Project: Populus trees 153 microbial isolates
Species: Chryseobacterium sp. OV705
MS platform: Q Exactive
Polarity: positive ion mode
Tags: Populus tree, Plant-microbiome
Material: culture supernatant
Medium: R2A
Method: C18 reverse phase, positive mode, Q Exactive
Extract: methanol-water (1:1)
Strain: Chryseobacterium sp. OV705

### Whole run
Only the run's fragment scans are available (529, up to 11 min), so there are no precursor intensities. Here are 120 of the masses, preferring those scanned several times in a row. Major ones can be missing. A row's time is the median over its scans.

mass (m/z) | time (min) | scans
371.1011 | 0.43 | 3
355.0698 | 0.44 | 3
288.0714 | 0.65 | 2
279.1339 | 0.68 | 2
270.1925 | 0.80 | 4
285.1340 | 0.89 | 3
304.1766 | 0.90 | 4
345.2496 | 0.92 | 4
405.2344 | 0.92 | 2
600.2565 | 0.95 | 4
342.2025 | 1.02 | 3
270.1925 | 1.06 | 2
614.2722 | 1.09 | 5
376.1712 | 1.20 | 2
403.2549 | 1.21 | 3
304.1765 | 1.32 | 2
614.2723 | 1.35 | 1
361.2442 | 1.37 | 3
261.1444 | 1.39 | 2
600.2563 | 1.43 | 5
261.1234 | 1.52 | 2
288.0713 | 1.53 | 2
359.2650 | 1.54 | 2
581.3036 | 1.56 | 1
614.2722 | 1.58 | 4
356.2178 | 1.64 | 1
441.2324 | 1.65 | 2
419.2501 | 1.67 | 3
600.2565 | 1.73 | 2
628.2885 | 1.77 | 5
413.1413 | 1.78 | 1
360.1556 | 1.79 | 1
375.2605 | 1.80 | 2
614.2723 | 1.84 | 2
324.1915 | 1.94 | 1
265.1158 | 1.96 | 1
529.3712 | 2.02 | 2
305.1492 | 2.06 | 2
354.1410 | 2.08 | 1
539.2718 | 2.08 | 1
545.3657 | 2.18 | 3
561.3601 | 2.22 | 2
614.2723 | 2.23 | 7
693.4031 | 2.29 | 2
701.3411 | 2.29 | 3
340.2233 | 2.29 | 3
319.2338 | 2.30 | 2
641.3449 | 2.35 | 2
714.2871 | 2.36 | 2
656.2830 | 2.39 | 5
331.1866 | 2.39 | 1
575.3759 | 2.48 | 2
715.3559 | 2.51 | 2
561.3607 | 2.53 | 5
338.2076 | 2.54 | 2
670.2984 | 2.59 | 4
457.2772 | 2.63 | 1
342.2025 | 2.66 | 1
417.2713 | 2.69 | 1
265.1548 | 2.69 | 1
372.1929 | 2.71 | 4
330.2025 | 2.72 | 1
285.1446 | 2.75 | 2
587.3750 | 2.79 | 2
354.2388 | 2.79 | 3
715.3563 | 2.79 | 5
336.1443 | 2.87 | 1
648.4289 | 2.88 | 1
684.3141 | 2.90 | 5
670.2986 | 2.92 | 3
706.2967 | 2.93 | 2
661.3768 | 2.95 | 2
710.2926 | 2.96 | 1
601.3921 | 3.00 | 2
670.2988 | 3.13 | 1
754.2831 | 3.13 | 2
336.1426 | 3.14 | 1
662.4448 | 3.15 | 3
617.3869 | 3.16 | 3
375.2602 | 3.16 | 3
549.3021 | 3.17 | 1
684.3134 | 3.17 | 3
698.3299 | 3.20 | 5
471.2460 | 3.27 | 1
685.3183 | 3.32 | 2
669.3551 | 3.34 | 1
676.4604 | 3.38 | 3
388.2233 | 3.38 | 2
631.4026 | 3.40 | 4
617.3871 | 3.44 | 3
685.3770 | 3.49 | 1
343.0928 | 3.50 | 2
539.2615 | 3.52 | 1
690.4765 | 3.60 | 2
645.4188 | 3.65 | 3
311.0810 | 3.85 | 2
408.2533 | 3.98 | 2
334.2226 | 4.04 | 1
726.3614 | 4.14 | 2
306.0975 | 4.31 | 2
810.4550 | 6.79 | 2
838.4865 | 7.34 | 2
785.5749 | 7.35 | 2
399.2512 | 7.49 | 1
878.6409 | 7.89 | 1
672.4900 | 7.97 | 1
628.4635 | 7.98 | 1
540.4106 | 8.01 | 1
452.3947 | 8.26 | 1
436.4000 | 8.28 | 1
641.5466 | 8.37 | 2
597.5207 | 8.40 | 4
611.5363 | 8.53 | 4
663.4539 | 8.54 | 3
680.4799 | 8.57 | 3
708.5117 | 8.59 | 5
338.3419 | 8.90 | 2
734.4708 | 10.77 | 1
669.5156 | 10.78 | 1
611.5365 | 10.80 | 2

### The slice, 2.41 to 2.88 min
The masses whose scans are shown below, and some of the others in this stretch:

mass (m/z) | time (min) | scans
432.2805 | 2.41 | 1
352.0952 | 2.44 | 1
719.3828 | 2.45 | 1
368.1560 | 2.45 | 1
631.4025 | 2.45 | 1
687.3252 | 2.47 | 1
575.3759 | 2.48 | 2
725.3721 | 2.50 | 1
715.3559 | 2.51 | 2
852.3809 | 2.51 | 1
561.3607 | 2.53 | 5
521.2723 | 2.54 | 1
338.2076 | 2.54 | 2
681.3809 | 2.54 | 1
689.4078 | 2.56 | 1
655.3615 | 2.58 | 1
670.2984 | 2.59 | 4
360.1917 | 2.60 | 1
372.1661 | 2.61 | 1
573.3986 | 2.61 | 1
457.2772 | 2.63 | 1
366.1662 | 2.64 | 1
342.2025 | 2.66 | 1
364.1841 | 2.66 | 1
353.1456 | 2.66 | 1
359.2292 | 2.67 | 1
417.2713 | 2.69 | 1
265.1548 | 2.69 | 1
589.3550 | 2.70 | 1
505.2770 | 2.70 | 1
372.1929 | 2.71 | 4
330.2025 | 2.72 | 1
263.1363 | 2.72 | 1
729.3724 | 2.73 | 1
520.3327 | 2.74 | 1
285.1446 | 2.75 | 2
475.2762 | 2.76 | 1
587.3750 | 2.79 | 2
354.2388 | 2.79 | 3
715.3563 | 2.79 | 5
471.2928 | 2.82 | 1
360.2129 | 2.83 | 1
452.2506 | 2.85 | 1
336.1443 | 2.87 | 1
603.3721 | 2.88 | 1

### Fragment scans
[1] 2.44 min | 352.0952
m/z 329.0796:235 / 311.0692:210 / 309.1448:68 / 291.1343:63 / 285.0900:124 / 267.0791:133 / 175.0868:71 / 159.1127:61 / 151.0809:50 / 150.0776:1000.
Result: By mass alone: 150.0776 C6H8N5+. No formula scored well. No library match.

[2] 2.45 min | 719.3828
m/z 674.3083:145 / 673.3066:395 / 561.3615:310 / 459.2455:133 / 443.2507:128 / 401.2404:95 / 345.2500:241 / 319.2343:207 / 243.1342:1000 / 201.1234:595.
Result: Likely formula C31H54N6O13 ([M+H]+, ion C31H55N6O13+). Estimated probability 0.79.
Peak formulas, by exact mass:
m/z 201.1234 C9H17N2O3+
m/z 243.1342 C11H19N2O4+
m/z 319.2343 C14H31N4O4+
m/z 345.2500 C16H33N4O4+
m/z 401.2404 C18H33N4O6+

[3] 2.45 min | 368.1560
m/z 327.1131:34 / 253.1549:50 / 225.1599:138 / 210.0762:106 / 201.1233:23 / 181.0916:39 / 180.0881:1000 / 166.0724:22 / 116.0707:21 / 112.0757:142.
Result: Tentative composition C15H22N5O6+. This scan alone may not settle the call. Estimated probability 0.73.
Peak formulas, by exact mass:
m/z 112.0757 C6H10NO+
m/z 180.0881 C7H10N5O+
m/z 210.0762 C10H12NO4+
m/z 225.1599 C12H21N2O2+
m/z 253.1549 C13H21N2O3+

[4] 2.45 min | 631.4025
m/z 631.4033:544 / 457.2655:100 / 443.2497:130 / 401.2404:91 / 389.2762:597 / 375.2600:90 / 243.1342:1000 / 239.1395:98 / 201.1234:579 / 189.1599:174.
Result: [M+H]+ of C29H54N6O9; a weak lead is CCCC(=O)NCCCCCN(O)C(=O)CCC(=O)NCCCCCN(O)C(=O)CCC(=O)NCCCCCN(O)C(C)=O or something close to it. Estimated probability 0.52. Likely class: Fatty Acyls.
Peak formulas, by exact mass:
m/z 189.1599 C9H21N2O2+
m/z 201.1234 C9H17N2O3+
m/z 239.1395 C12H19N2O3+
m/z 243.1342 C11H19N2O4+
m/z 375.2600 C17H35N4O5+
m/z 389.2762 C18H37N4O5+
m/z 401.2404 C18H33N4O6+
m/z 443.2497 C20H35N4O7+
m/z 457.2655 C21H37N4O7+
m/z 631.4033 C29H55N6O9+ (precursor)

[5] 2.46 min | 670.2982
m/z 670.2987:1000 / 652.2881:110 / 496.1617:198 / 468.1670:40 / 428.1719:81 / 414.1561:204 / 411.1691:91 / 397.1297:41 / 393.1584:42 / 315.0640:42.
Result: Losses from the precursor: H2O to 652.2881. Ranked ion formulas (unconfirmed): C34H44N3O11+, score 0.14. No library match.

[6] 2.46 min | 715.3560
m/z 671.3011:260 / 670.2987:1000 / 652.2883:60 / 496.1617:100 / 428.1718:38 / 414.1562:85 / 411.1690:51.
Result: Losses from the precursor: C2H7N to 670.2987. Ranked ion formulas (unconfirmed): C39H52N2NaO9+, score 0.09. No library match.

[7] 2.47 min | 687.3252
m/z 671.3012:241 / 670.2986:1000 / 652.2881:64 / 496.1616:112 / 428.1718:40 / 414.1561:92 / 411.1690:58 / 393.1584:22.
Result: Losses from the precursor: NH3 to 670.2986. Ranked ion formulas (unconfirmed): C37H48N2NaO9+, score 0.24; C34H47N4O11+, score 0.13. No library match.

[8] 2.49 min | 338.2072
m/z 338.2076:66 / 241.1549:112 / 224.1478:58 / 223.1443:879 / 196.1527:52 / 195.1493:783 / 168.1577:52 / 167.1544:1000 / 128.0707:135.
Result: Likely formula C17H27N3O4 ([M+H]+, ion C17H28N3O4+). Estimated probability 0.89. Likely class: Carboxylic acids and derivatives.
Peak formulas, by exact mass:
m/z 128.0707 C6H10NO2+
m/z 167.1544 C10H19N2+
m/z 195.1493 C11H19N2O+
m/z 223.1443 C12H19N2O2+
m/z 241.1549 C12H21N2O3+ (C5H7NO lost)
m/z 338.2076 C17H28N3O4+ (precursor)

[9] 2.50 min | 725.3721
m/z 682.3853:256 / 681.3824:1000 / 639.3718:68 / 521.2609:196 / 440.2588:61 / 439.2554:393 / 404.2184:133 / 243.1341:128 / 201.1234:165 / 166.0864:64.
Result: Losses from the precursor: CO2 to 681.3824. No formula scored well. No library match.

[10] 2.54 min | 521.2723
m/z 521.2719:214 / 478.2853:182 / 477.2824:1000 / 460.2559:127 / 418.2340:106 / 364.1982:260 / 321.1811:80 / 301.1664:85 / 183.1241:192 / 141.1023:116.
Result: Tentative composition C24H37N6O7+. Estimated probability 0.60.
Peak formulas, by exact mass:
m/z 141.1023 C7H13N2O+
m/z 183.1241 C8H15N4O+
m/z 301.1664 C16H21N4O2+
m/z 321.1811 C17H25N2O4+
m/z 364.1982 C17H26N5O4+
m/z 418.2340 C22H32N3O5+
m/z 460.2559 C23H34N5O5+ (CH3NO2 lost)
m/z 477.2824 C23H37N6O5+ (CO2 lost)
m/z 521.2719 C24H37N6O7+ (precursor)

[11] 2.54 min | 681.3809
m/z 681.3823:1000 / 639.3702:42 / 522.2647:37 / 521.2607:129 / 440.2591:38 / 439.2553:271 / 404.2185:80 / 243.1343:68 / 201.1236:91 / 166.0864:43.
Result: Likely formula C32H52N6O10 ([M+H]+, ion C32H53N6O10+). Estimated probability 0.76.
Peak formulas, by exact mass:
m/z 166.0864 C9H12NO2+
m/z 201.1236 C9H17N2O3+
m/z 243.1343 C11H19N2O4+
m/z 404.2185 C21H30N3O5+
m/z 521.2607 C25H37N4O8+
m/z 639.3702 C30H51N6O9+ (C2H2O lost)
m/z 681.3823 C32H53N6O10+ (precursor)

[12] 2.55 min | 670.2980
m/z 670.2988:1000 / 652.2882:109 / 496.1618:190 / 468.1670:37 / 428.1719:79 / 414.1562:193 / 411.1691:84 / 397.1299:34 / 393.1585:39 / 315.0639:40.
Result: Losses from the precursor: H2O to 652.2882. Ranked ion formulas (unconfirmed): C34H44N3O11+, score 0.25. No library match.

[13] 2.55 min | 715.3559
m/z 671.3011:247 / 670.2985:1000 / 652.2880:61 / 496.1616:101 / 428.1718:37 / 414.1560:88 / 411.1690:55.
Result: Losses from the precursor: C2H7N to 670.2985. Ranked ion formulas (unconfirmed): C39H52N2NaO9+, score 0.08. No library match.

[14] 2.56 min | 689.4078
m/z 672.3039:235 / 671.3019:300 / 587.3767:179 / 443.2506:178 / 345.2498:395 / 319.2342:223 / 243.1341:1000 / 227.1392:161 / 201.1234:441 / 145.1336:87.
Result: Likely formula C31H56N6O11 ([M+H]+, ion C31H57N6O11+). Estimated probability 0.78.
Peak formulas, by exact mass:
m/z 145.1336 C7H17N2O+
m/z 201.1234 C9H17N2O3+
m/z 227.1392 C11H19N2O3+
m/z 243.1341 C11H19N2O4+
m/z 319.2342 C14H31N4O4+
m/z 345.2498 C16H33N4O4+
m/z 587.3767 C27H51N6O8+

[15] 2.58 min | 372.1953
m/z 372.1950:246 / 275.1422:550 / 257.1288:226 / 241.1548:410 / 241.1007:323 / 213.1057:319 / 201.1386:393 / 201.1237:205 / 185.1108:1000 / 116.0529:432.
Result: Likely formula C17H29N3O4S ([M+H]+, ion C17H30N3O4S+). This scan alone may not settle the call. Estimated probability 0.75.
Peak formulas, by exact mass:
m/z 116.0529 C5H10NS+
m/z 185.1108 C9H17N2S+
m/z 201.1237 C9H17N2O3+
m/z 201.1386 C13H17N2+
m/z 213.1057 C10H17N2OS+
m/z 241.1007 C11H17N2O2S+
m/z 241.1548 C12H21N2O3+
m/z 257.1288 C15H17N2O2+
m/z 275.1422 C12H23N2O3S+ (C5H7NO lost)
m/z 372.1950 C17H30N3O4S+ (precursor)

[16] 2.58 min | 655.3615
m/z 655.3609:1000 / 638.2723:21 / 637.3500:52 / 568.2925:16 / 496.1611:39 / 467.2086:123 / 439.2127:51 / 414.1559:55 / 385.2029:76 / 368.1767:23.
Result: Tentative composition C28H52N6NaO10+. This ion alone may not settle the call.

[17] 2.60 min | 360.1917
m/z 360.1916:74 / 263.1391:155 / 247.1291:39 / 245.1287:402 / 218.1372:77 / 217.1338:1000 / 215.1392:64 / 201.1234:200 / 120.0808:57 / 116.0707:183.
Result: [M+H]+ of C19H25N3O4; probably Pro-Phe-Pro, O=C(NC(Cc1ccccc1)C(=O)N1CCCC1C(=O)O)C1CCCN1 or a near isomer. Estimated probability 0.72. Likely class: Polypeptides.
Peak formulas, by exact mass:
m/z 116.0707 C5H10NO2+
m/z 120.0808 C8H10N+
m/z 201.1234 C9H17N2O3+
m/z 215.1392 C10H19N2O3+
m/z 217.1338 C13H17N2O+
m/z 245.1287 C14H17N2O2+
m/z 263.1391 C14H19N2O3+ (C5H7NO lost)
m/z 360.1916 C19H26N3O4+ (precursor)

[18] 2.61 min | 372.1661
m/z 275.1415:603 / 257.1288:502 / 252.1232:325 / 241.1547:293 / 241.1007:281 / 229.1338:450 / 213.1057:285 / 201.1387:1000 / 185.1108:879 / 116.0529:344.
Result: Tentative composition C17H26NO8+. This scan alone may not settle the call. Some main peaks are unassigned, so the spectrum may be mixed.

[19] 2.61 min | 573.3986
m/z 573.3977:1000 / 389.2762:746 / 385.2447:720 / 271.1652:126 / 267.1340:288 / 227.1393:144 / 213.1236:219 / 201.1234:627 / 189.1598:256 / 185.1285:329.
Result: No formula scored well. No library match.

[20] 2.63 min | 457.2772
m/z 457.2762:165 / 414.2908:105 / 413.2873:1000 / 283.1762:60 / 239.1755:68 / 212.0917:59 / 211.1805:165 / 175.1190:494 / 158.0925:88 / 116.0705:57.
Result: Losses from the precursor: CO2 to 413.2873. By mass alone: 158.0925 C6H12N3O2+, 116.0705 C5H10NO2+. Ranked ion formulas (unconfirmed): C20H37N6O6+, score 0.26. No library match.

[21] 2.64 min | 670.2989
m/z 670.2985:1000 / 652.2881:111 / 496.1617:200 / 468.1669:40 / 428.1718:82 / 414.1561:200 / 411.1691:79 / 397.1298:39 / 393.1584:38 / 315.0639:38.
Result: Losses from the precursor: H2O to 652.2881. No formula scored well. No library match.

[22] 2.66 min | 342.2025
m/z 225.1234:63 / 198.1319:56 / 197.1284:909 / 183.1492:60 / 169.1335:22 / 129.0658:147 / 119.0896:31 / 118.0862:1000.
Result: Tentative composition C16H28N3O5+. Estimated probability 0.85.
Peak formulas, by exact mass:
m/z 118.0862 C5H12NO2+
m/z 129.0658 C5H9N2O2+
m/z 183.1492 C10H19N2O+
m/z 197.1284 C10H17N2O2+
m/z 225.1234 C11H17N2O3+

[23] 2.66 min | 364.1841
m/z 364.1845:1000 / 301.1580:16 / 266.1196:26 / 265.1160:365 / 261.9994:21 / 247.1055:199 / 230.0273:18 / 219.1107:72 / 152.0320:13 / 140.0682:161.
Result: Likely formula C16H27N3O5 ([M+Na]+, ion C16H27N3NaO5+). Estimated probability 0.98.
Peak formulas, by exact mass:
m/z 140.0682 C5H11NNaO2+
m/z 219.1107 C10H16N2NaO2+
m/z 247.1055 C11H16N2NaO3+
m/z 265.1160 C11H18N2NaO4+ (C5H9NO lost)
m/z 364.1845 C16H27N3NaO5+ (precursor)

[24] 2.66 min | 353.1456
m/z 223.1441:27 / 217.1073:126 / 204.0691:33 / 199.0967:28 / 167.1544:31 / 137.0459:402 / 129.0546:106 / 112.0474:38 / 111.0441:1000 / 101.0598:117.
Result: Tentative composition C15H21N4O6+. Estimated probability 0.62.
Peak formulas, by exact mass:
m/z 101.0598 C5H9O2+
m/z 111.0441 C6H7O2+
m/z 129.0546 C6H9O3+
m/z 137.0459 C5H5N4O+
m/z 217.1073 C10H17O5+

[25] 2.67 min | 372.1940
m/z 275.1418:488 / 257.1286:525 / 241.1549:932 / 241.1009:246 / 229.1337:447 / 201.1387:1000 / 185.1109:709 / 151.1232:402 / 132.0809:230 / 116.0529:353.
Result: By mass alone: 151.1232 C9H15N2+, 132.0809 C9H10N+. No formula scored well. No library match.

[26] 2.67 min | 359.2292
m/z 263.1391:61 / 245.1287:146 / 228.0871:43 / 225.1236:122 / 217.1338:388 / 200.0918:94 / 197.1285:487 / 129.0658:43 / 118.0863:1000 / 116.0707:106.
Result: Comes out with scan 23, and the two masses fit one molecule, C16H27N3O5, as [M+Na]+ there and [M+NH4]+ here. That would make the ion C16H31N4O5+.
Peak formulas, by exact mass:
m/z 116.0707 C5H10NO2+
m/z 118.0863 C5H12NO2+
m/z 129.0658 C5H9N2O2+
m/z 197.1285 C10H17N2O2+
m/z 200.0918 C9H14NO4+
m/z 217.1338 C13H17N2O+
m/z 225.1236 C11H17N2O3+
m/z 228.0871 C10H14NO5+
m/z 245.1287 C14H17N2O2+
m/z 263.1391 C14H19N2O3+

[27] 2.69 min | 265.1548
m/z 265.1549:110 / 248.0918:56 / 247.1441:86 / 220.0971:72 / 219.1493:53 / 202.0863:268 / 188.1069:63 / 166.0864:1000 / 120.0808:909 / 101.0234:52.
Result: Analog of Glycyl-L-phenylalanine (NCC(=O)NC(Cc1ccccc1)C(=O)O); mass difference +42.0470, +C3H6. 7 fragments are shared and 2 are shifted. Ion C14H21N2O3+, neutral C14H20N2O3. The link is tentative.
Peak formulas, by exact mass:
m/z 120.0808 C8H10N+
m/z 166.0864 C9H12NO2+ (C5H9NO lost)
m/z 188.1069 C12H14NO+ (C2H7NO2 lost)
m/z 219.1493 C13H19N2O+ (CH2O2 lost)
m/z 220.0971 C12H14NO3+ (C2H7N lost)
m/z 247.1441 C14H19N2O2+ (H2O lost)
m/z 265.1549 C14H21N2O3+ (precursor)

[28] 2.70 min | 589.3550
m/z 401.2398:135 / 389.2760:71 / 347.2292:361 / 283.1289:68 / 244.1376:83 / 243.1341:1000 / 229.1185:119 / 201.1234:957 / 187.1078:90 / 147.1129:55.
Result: [M+H]+ of C26H48N6O9; a weak lead is CC(=O)N(O)CCCCCNC(=O)CCC(=O)N(O)CCCCCNC(=O)CCC(=O)N(O)CCCCCNC=O or something close to it. Estimated probability 0.51. Likely class: Fatty Acyls.
Chance of each structure for C26H48N6O9 [M+H]+:
CC(=O)N(O)CCCCCNC(=O)CCC(=O)N(O)CCCCCNC(=O)CCC(=O)N(O)CCCCCNC=O, p=0.15
CC(=O)NCCCCN(O)C(=O)CCC(=O)NCCCCCN(O)C(=O)CCC(=O)NCCCCCN(O)C(C)=O (in silico), p=0.04
CC(=O)N(O)CCCCCNC(=O)CCC(=O)N(O)CCCCCNC(=O)CCC(=O)NCCCCC(N)C(=O)O (in silico), p=0.03
not listed, p=0.78
Peak formulas, by exact mass:
m/z 147.1129 C6H15N2O2+
m/z 187.1078 C8H15N2O3+
m/z 201.1234 C9H17N2O3+
m/z 229.1185 C10H17N2O4+
m/z 243.1341 C11H19N2O4+
m/z 283.1289 C13H19N2O5+
m/z 347.2292 C15H31N4O5+
m/z 389.2760 C18H37N4O5+
m/z 401.2398 C18H33N4O6+

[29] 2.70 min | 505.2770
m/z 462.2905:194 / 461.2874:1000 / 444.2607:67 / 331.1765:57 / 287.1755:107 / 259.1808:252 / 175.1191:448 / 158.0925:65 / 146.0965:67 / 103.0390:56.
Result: Likely formula C24H36N6O6 ([M+H]+, ion C24H37N6O6+). Estimated probability 0.88.
Peak formulas, by exact mass:
m/z 103.0390 C4H7O3+
m/z 146.0965 C10H12N+
m/z 158.0925 C6H12N3O2+
m/z 175.1191 C6H15N4O2+
m/z 259.1808 C16H23N2O+
m/z 287.1755 C17H23N2O2+
m/z 331.1765 C17H23N4O3+
m/z 444.2607 C23H34N5O4+ (CH3NO2 lost)
m/z 461.2874 C23H37N6O4+ (CO2 lost)

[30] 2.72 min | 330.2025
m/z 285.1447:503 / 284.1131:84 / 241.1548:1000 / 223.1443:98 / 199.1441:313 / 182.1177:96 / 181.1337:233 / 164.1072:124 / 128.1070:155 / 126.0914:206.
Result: Tentative composition C15H28N3O5+. Estimated probability 0.65.
Peak formulas, by exact mass:
m/z 126.0914 C7H12NO+
m/z 128.1070 C7H14NO+
m/z 164.1072 C10H14NO+
m/z 181.1337 C10H17N2O+
m/z 182.1177 C10H16NO2+
m/z 199.1441 C10H19N2O2+
m/z 223.1443 C12H19N2O2+
m/z 241.1548 C12H21N2O3+ (C3H7NO2 lost)
m/z 285.1447 C13H21N2O5+ (C2H7N lost)

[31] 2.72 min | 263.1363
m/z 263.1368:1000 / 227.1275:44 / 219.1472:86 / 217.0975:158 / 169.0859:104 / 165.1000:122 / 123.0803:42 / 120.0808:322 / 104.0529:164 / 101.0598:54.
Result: Losses from the precursor: CO2 to 219.1472. By mass alone: 123.0803 C8H11O+, 120.0808 C8H10N+, 101.0598 C5H9O2+. No formula scored well. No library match.

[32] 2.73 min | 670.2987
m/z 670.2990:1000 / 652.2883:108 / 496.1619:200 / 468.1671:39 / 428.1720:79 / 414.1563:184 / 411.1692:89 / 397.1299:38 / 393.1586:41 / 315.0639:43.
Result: Losses from the precursor: H2O to 652.2883. Ranked ion formulas (unconfirmed): C34H44N3O11+, score 0.11. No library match.

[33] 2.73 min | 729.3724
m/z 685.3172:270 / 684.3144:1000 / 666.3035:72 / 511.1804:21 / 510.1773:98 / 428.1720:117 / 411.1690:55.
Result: Losses from the precursor: C2H7N to 684.3144. Ranked ion formulas (unconfirmed): C37H58KN2O10+, score 0.13; C40H54N2NaO9+, score 0.11. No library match.

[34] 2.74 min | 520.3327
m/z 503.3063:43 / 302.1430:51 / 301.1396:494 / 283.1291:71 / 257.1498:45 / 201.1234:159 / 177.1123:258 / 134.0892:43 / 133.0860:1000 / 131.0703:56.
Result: Tentative composition C22H50NO12+. Estimated probability 0.58.
Peak formulas, by exact mass:
m/z 131.0703 C6H11O3+
m/z 133.0860 C6H13O3+
m/z 177.1123 C8H17O4+
m/z 503.3063 C22H47O12+ (NH3 lost)

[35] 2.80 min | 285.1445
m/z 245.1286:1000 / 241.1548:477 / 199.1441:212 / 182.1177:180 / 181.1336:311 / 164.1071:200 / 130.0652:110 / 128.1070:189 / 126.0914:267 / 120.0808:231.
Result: Tentative composition C13H21N2O5+. Estimated probability 0.56.
Peak formulas, by exact mass:
m/z 120.0808 C8H10N+
m/z 126.0914 C7H12NO+
m/z 128.1070 C7H14NO+
m/z 130.0652 C9H8N+
m/z 164.1071 C10H14NO+
m/z 181.1336 C10H17N2O+
m/z 182.1177 C10H16NO2+
m/z 199.1441 C10H19N2O2+ (C3H2O3 lost)
m/z 241.1548 C12H21N2O3+ (CO2 lost)

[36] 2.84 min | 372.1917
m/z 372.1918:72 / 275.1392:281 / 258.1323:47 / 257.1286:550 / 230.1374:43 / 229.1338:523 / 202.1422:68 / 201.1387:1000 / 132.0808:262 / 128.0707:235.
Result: Likely formula C20H25N3O4 ([M+H]+, ion C20H26N3O4+). Estimated probability 0.98. Likely class: Carboxylic acids and derivatives.
Peak formulas, by exact mass:
m/z 128.0707 C6H10NO2+
m/z 132.0808 C9H10N+
m/z 201.1387 C13H17N2+
m/z 229.1338 C14H17N2O+
m/z 257.1286 C15H17N2O2+
m/z 275.1392 C15H19N2O3+ (C5H7NO lost)
m/z 372.1918 C20H26N3O4+ (precursor)

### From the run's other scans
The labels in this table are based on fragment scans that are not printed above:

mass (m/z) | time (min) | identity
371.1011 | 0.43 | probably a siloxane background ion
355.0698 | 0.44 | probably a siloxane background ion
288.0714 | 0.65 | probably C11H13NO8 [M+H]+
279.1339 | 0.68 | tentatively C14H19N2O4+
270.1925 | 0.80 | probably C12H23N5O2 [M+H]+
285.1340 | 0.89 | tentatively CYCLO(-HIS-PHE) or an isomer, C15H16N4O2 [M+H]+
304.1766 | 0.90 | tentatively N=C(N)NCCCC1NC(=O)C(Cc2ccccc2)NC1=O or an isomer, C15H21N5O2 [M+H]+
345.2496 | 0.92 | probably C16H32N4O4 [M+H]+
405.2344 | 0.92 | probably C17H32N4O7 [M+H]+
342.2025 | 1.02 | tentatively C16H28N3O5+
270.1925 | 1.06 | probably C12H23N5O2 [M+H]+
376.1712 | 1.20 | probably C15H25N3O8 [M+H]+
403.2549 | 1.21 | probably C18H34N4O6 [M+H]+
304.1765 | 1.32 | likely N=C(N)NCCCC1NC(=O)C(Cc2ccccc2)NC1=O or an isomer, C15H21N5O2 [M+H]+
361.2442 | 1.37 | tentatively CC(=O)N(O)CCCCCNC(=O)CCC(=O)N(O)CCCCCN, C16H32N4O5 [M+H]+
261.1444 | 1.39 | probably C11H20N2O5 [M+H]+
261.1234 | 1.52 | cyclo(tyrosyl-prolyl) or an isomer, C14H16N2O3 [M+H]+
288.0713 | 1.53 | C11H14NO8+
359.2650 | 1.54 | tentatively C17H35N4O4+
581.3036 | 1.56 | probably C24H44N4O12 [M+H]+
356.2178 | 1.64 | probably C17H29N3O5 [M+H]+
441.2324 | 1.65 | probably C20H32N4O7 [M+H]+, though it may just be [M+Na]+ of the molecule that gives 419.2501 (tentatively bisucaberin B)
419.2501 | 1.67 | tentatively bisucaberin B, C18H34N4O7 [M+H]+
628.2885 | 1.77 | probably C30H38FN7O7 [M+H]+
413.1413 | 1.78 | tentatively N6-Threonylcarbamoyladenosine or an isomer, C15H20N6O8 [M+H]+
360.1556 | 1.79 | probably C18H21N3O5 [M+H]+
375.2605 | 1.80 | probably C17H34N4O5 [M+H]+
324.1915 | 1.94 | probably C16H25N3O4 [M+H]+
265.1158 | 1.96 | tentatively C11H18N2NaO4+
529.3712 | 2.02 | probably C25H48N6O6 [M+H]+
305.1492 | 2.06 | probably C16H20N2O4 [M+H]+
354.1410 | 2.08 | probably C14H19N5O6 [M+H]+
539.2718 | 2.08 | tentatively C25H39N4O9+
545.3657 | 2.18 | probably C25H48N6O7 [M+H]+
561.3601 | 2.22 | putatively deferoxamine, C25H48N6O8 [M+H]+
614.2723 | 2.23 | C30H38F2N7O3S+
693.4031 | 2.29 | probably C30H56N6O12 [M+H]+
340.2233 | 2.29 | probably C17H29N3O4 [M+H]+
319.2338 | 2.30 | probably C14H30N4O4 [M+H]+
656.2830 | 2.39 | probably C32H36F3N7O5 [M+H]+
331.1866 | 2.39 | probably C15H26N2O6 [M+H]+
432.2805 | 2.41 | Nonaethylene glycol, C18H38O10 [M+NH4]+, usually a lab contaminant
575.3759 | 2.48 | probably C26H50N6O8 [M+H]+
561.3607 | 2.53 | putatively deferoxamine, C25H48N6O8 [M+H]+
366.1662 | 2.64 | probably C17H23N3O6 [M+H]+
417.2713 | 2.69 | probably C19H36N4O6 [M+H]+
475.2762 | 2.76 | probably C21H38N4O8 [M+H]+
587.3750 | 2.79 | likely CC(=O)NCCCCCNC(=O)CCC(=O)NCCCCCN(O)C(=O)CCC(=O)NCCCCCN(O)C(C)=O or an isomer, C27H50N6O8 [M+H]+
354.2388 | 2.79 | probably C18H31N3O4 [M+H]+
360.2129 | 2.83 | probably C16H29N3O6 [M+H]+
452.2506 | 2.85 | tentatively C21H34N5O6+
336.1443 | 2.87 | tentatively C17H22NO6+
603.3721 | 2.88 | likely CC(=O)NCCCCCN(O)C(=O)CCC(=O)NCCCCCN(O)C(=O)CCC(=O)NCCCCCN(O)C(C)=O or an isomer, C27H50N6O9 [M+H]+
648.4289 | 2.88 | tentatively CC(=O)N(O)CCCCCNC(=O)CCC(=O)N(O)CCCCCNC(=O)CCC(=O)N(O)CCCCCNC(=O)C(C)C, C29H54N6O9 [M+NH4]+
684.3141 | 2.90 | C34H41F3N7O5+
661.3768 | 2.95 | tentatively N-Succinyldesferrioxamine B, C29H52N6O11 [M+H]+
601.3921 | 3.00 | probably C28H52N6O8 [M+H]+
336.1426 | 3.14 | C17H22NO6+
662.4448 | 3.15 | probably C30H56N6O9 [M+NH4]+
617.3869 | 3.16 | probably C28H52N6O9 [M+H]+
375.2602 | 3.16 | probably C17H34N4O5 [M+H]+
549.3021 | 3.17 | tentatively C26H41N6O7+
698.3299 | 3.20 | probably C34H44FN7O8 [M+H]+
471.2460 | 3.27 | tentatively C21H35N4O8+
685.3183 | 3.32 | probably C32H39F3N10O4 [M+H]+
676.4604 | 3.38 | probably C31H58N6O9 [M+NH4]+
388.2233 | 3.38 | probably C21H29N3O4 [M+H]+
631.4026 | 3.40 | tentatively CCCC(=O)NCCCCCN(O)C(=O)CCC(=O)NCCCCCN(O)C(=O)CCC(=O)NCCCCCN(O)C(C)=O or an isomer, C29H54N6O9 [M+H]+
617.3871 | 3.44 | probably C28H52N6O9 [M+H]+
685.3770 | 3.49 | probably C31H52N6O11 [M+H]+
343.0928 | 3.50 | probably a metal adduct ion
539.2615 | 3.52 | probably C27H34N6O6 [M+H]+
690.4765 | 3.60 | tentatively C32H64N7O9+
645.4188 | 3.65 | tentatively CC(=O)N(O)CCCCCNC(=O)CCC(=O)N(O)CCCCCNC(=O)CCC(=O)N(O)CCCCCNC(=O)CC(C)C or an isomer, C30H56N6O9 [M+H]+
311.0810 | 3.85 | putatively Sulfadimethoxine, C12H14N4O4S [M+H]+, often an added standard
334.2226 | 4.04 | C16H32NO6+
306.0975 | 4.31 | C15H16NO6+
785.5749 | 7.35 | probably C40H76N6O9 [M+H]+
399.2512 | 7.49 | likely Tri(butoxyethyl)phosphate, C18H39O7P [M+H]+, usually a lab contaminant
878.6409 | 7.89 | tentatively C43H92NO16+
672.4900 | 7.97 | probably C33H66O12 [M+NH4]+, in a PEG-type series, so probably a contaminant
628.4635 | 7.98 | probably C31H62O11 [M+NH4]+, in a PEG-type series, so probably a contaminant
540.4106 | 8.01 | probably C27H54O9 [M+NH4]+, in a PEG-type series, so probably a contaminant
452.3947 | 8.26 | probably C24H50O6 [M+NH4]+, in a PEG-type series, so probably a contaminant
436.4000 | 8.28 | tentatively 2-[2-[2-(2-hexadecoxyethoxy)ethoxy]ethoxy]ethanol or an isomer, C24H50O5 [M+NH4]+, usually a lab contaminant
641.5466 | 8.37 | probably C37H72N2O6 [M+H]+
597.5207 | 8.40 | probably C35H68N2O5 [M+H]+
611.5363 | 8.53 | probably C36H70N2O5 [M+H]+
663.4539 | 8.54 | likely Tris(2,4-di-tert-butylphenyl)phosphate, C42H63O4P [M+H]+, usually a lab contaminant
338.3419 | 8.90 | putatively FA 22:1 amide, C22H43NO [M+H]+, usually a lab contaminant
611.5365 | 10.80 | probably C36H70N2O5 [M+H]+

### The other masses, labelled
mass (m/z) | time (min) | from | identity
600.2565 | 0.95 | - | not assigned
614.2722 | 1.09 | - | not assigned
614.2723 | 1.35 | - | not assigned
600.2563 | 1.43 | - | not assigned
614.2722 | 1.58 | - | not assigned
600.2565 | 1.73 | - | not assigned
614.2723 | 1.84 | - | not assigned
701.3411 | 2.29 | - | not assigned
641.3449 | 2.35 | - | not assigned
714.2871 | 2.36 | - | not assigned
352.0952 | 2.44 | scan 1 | not assigned
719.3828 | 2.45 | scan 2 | probably C31H54N6O13 [M+H]+
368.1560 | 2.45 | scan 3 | tentatively C15H22N5O6+
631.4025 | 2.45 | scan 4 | tentatively CCCC(=O)NCCCCCN(O)C(=O)CCC(=O)NCCCCCN(O)C(=O)CCC(=O)NCCCCCN(O)C(C)=O or an isomer, C29H54N6O9 [M+H]+
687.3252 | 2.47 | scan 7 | not assigned
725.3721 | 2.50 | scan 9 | not assigned
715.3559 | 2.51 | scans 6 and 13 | not assigned
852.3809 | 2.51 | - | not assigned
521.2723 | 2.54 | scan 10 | tentatively C24H37N6O7+
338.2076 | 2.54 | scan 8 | probably C17H27N3O4 [M+H]+
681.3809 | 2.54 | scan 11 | probably C32H52N6O10 [M+H]+
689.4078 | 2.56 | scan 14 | probably C31H56N6O11 [M+H]+
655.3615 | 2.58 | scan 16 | tentatively C28H52N6NaO10+
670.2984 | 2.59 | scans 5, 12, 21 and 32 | not assigned
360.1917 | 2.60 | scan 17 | likely Pro-Phe-Pro or an isomer, C19H25N3O4 [M+H]+
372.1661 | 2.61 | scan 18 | tentatively C17H26NO8+ (the spectrum may be mixed)
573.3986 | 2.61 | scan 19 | not assigned
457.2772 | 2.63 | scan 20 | not assigned
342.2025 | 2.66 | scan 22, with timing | probably [M+H]+ of the molecule that gives 364.1841 (C16H27N3O5)
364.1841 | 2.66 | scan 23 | probably C16H27N3O5 [M+Na]+
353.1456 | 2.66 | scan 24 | tentatively C15H21N4O6+
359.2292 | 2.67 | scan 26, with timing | probably [M+NH4]+ of the molecule that gives 364.1841 (C16H27N3O5)
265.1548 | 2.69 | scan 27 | C14H21N2O3+
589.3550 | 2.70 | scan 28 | tentatively CC(=O)N(O)CCCCCNC(=O)CCC(=O)N(O)CCCCCNC(=O)CCC(=O)N(O)CCCCCNC=O or an isomer, C26H48N6O9 [M+H]+
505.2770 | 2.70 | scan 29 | probably C24H36N6O6 [M+H]+
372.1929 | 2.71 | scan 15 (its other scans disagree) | probably C17H29N3O4S [M+H]+
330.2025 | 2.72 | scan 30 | tentatively C15H28N3O5+
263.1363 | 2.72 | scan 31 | not assigned
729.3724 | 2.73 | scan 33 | not assigned
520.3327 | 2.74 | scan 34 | tentatively C22H50NO12+
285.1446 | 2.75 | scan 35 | tentatively C13H21N2O5+
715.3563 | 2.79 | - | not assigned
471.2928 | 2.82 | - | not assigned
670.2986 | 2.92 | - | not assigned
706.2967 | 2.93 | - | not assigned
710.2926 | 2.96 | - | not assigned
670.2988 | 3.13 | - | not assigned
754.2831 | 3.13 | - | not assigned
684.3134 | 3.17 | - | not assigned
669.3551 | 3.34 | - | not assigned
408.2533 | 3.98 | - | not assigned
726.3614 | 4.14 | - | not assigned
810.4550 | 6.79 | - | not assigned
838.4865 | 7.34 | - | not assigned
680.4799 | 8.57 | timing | probably [M+NH4]+ of the molecule that gives 663.4539 (likely Tris(2,4-di-tert-butylphenyl)phosphate), usually a lab contaminant
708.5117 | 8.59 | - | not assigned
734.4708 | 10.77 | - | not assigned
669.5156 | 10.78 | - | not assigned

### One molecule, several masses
- At 2.66 min, 3 masses probably come from one molecule, C16H27N3O5: 364.1841 [M+Na]+, 342.2025 [M+H]+ and 359.2292 [M+NH4]+.
- At 8.54 min, 2 masses probably come from one molecule, likely Tris(2,4-di-tert-butylphenyl)phosphate (C42H63O4P), usually a lab contaminant: 663.4539 [M+H]+ and 680.4799 [M+NH4]+.